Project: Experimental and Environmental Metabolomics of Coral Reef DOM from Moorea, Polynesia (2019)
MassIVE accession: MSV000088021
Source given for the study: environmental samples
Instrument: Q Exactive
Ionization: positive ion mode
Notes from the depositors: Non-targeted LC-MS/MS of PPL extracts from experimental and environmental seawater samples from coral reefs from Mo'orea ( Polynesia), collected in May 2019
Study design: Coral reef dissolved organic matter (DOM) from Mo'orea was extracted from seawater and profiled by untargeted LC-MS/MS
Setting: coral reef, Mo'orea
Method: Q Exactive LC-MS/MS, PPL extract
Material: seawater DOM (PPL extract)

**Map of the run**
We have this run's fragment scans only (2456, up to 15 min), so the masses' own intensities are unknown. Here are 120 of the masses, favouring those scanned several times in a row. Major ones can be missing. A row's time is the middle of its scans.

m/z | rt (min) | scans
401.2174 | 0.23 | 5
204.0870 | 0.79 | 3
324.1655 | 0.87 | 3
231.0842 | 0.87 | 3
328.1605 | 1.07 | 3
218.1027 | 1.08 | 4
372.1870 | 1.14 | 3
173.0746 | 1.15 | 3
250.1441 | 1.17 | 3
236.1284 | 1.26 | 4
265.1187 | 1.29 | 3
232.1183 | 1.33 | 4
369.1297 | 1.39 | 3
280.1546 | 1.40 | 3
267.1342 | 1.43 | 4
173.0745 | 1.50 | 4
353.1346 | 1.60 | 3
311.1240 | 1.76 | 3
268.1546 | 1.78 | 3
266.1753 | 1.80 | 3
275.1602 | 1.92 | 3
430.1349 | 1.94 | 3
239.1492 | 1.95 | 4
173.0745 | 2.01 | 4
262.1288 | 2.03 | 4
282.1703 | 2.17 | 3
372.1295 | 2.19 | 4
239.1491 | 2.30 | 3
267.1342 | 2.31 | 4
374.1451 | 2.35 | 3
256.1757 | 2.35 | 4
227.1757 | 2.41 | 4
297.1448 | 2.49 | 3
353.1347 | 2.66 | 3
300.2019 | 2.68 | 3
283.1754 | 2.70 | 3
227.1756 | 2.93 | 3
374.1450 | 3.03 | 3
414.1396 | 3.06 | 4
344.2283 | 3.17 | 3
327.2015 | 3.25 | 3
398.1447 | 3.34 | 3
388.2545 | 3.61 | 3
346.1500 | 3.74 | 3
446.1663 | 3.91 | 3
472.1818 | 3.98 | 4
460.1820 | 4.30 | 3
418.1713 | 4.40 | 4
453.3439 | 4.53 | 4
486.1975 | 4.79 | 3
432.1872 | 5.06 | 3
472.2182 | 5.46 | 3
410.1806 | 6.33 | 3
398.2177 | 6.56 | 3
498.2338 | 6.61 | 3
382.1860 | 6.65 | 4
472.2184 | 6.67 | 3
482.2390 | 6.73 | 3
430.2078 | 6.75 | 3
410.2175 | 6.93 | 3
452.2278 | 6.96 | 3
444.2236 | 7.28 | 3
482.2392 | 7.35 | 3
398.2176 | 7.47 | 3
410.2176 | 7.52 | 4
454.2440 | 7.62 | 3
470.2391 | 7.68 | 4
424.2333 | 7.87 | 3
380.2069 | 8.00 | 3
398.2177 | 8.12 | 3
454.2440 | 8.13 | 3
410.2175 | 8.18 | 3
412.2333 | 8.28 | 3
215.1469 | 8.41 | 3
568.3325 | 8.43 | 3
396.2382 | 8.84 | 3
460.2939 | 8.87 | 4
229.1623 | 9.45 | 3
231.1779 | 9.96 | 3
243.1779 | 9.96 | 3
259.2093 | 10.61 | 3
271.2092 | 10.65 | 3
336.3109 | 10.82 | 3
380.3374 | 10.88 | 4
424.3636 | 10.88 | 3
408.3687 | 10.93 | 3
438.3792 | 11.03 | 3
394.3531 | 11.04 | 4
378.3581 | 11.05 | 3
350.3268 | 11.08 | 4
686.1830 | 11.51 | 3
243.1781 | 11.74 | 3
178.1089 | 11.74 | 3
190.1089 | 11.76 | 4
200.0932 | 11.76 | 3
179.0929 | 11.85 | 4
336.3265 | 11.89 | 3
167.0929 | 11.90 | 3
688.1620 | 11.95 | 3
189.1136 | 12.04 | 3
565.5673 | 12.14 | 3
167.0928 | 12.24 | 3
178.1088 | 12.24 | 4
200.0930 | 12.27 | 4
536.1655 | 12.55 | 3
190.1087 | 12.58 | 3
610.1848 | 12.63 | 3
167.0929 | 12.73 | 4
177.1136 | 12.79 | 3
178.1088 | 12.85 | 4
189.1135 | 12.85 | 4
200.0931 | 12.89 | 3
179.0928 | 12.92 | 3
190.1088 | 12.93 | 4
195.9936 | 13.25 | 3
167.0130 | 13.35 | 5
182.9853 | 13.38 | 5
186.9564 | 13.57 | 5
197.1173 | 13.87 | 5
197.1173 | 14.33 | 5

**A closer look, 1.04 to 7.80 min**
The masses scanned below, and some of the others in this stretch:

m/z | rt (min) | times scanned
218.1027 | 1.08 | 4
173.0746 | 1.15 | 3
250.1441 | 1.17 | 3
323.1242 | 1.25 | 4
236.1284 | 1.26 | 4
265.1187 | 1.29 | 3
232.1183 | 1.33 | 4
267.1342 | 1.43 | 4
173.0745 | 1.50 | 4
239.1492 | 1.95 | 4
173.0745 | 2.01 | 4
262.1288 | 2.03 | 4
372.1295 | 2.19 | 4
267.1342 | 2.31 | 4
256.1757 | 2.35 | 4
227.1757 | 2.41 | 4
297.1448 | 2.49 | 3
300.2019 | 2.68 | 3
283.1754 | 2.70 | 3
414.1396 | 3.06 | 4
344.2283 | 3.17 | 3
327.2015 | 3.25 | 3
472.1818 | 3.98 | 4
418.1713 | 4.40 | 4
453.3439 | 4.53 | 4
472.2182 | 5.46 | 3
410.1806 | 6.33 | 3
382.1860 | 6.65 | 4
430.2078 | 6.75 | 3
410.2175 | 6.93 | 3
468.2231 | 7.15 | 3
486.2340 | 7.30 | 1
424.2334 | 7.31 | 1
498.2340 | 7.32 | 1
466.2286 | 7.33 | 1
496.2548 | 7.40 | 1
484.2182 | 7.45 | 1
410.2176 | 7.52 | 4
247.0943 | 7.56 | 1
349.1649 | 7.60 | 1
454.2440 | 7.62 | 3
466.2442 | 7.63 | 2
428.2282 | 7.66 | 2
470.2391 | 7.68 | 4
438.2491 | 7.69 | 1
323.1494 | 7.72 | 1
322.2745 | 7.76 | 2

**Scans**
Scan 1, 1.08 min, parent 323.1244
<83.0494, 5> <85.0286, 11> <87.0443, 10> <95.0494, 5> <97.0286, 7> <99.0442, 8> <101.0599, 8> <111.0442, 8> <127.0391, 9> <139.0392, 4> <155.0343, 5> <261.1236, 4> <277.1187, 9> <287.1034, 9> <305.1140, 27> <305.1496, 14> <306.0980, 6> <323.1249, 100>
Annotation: Ion formula C15H19N2O6+; adduct and structure open. Confidence 0.98.

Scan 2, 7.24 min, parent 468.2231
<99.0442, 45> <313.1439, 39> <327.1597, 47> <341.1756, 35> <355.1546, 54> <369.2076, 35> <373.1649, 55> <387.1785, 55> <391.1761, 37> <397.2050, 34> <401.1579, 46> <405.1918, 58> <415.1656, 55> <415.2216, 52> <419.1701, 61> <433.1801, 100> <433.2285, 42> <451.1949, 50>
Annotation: Ion formula C23H34NO9+; adduct and structure open. Confidence 0.99.

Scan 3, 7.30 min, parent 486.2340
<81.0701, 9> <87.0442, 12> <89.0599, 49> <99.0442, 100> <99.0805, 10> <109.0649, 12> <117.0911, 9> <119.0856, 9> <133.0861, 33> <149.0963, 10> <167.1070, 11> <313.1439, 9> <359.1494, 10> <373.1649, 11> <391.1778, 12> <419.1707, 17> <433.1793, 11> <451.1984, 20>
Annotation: Ion C23H36NO10+, likely [M+NH4]+ of C23H32O10; structure open. Confidence 0.84.

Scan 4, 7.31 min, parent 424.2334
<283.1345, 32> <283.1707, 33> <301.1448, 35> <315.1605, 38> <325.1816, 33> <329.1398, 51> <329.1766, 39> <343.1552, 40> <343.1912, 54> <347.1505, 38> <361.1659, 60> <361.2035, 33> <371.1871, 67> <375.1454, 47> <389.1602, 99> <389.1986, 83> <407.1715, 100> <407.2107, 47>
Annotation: Ion C22H34NO7+, likely [M+NH4]+ of C22H30O7; structure open.

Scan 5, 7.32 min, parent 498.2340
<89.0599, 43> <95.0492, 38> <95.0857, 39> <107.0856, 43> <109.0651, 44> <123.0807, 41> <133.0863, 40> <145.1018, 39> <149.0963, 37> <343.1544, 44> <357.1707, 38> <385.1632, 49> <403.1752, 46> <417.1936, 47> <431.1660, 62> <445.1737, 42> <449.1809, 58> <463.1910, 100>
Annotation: Ion C24H36NO10+, likely [M+NH4]+ of C24H32O10; structure open. Confidence 0.96.

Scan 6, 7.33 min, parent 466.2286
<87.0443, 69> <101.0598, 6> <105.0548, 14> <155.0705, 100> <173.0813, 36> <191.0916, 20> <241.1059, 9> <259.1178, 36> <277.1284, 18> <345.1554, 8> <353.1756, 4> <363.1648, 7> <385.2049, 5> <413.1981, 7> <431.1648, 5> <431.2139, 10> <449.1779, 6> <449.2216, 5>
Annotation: [M+NH4]+ of C20H32O11, probably CC(O)CC(=O)OC(C)CC(=O)OC(C)CC(=O)OC(C)CC(=O)OC(C)CC(=O)O. Confidence 0.71. Class: Carboxylic acids and derivatives.
Possible structures for C20H32O11 [M+NH4]+ (probability): CC(O)CC(=O)OC(C)CC(=O)OC(C)CC(=O)OC(C)CC(=O)OC(C)CC(=O)O 0.71 | not listed 0.29

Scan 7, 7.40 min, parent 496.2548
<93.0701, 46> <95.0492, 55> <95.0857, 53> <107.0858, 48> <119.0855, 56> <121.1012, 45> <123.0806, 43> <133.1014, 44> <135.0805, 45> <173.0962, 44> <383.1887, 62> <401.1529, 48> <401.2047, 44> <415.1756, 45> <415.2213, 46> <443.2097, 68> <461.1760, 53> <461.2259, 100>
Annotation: Ion formula C25H38NO9+; adduct and structure open. Confidence 0.99.

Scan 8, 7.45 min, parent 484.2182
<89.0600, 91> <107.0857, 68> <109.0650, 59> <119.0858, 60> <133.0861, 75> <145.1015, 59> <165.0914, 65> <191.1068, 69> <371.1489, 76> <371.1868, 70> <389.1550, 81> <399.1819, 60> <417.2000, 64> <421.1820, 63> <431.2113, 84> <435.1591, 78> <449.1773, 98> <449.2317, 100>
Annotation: Best ion formula, uncertain: C23H34NO10+. Confidence 0.56.

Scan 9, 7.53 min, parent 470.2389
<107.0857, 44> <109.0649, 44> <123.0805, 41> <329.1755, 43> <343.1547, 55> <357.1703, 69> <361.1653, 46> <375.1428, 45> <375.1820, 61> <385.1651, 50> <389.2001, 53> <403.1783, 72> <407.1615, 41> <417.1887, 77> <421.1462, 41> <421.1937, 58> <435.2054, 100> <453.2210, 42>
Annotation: Ion formula C23H36NO9+; adduct and structure open. Confidence 1.00.

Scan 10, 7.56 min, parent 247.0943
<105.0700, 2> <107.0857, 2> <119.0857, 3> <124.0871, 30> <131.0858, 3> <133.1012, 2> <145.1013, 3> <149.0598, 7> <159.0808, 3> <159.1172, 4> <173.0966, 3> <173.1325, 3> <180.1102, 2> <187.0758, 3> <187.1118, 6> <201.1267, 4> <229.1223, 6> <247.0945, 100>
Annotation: Ion C12H16NaO4+, likely [M+Na]+ of C12H16O4; structure open.

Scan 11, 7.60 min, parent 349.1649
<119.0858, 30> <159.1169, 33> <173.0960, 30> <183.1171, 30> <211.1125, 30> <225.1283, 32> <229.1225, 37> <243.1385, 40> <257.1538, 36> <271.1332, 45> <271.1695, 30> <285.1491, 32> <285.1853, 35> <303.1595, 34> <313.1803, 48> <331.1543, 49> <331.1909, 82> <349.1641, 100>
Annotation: Ion C19H25O6+, likely [M+H]+ of C19H24O6; structure open. Confidence 0.86.

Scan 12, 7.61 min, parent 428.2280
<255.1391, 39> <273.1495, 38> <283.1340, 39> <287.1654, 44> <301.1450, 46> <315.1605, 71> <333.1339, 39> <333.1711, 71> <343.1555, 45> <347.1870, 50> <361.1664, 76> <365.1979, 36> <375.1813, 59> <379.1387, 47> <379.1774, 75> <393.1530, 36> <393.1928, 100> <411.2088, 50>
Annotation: Ion C21H34NO8+, likely [M+NH4]+ of C21H30O8; structure open. Confidence 0.95.

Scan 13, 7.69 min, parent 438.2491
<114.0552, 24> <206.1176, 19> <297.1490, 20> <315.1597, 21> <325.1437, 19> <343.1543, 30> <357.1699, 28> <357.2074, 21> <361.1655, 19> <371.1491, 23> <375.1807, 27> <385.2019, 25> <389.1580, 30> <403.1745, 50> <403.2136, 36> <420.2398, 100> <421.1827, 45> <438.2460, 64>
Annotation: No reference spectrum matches. No confident formula. Losses from the precursor: H2O to 420.2398. Low-mass fragments fit 114.0552 C5H8NO2+.

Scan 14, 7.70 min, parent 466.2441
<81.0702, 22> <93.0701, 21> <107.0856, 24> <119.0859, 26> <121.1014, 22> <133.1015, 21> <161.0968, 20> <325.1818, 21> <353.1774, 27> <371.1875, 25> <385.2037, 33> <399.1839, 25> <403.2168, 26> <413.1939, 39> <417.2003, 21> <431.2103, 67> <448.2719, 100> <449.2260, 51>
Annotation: Ion C24H36NO8+, likely [M+NH4]+ of C24H32O8; structure open.

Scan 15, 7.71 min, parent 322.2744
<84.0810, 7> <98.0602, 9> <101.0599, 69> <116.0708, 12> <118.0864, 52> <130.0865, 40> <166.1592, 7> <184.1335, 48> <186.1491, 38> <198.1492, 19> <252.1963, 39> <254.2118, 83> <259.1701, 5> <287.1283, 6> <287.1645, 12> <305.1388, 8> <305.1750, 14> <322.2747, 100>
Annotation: Ion C20H36NO2+, likely [M+H]+ of C20H35NO2; structure open. Confidence 0.89.

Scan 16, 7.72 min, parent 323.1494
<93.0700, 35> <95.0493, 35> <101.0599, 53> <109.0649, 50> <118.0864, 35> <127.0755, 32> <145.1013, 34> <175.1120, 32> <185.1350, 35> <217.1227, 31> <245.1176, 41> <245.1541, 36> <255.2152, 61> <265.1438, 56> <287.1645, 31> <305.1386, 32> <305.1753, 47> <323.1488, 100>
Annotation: Ion C17H23O6+, likely [M+H]+ of C17H22O6; structure open. Confidence 0.71.

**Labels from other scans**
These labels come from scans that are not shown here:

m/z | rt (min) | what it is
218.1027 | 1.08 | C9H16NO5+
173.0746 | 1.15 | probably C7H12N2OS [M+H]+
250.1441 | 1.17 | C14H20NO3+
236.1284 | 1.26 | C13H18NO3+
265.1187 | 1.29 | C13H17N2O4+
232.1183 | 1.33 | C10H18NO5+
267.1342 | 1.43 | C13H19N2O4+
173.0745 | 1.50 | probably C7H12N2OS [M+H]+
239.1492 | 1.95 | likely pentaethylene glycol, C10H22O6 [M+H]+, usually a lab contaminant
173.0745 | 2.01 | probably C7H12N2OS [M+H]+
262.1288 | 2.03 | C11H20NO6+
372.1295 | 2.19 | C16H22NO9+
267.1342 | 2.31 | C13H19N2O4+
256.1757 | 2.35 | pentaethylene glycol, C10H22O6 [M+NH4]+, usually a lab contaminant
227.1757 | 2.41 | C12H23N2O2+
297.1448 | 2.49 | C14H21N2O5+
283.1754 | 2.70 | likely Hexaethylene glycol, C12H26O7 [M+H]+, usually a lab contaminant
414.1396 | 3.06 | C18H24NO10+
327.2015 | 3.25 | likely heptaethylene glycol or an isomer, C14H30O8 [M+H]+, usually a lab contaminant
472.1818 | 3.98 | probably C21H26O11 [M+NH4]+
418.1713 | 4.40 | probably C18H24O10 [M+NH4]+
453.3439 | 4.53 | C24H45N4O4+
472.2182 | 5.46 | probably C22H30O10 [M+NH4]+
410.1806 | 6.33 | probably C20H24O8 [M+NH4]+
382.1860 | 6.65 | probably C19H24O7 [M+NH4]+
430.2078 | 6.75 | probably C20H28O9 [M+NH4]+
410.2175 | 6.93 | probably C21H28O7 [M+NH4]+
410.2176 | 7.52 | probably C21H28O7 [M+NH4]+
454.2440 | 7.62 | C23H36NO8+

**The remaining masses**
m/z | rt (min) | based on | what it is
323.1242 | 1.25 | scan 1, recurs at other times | C15H19N2O6+ (perhaps background, or a peak's tail)
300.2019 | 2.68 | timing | probably [M+NH4]+ of the molecule that gives 283.1754 (likely Hexaethylene glycol), usually a lab contaminant
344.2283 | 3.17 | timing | probably [M+NH4]+ of the molecule that gives 327.2015 (likely heptaethylene glycol or an isomer), usually a lab contaminant
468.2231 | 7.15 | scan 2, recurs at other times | C23H34NO9+ (perhaps background, or a peak's tail)
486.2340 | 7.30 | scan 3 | probably C23H32O10 [M+NH4]+
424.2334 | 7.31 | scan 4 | probably C22H30O7 [M+NH4]+
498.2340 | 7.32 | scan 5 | probably C24H32O10 [M+NH4]+
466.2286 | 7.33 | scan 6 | likely CC(O)CC(=O)OC(C)CC(=O)OC(C)CC(=O)OC(C)CC(=O)OC(C)CC(=O)O, C20H32O11 [M+NH4]+
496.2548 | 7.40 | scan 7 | C25H38NO9+
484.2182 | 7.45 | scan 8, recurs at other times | tentatively C23H34NO10+ (perhaps background, or a peak's tail)
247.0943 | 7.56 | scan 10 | probably C12H16O4 [M+Na]+
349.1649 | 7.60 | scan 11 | probably C19H24O6 [M+H]+
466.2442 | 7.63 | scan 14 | probably C24H32O8 [M+NH4]+
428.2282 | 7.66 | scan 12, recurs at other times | probably C21H30O8 [M+NH4]+ (perhaps background, or a peak's tail)
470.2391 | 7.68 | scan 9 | C23H36NO9+
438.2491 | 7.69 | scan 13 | not assigned
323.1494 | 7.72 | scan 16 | probably C17H22O6 [M+H]+
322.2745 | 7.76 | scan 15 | probably C20H35NO2 [M+H]+

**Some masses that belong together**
- At 2.70 min, 2 masses probably come from one molecule, likely Hexaethylene glycol (C12H26O7), usually a lab contaminant: 283.1754 [M+H]+ and 300.2019 [M+NH4]+.
- At 3.25 min, 2 masses probably come from one molecule, likely heptaethylene glycol or an isomer (C14H30O8), usually a lab contaminant: 327.2015 [M+H]+ and 344.2283 [M+NH4]+.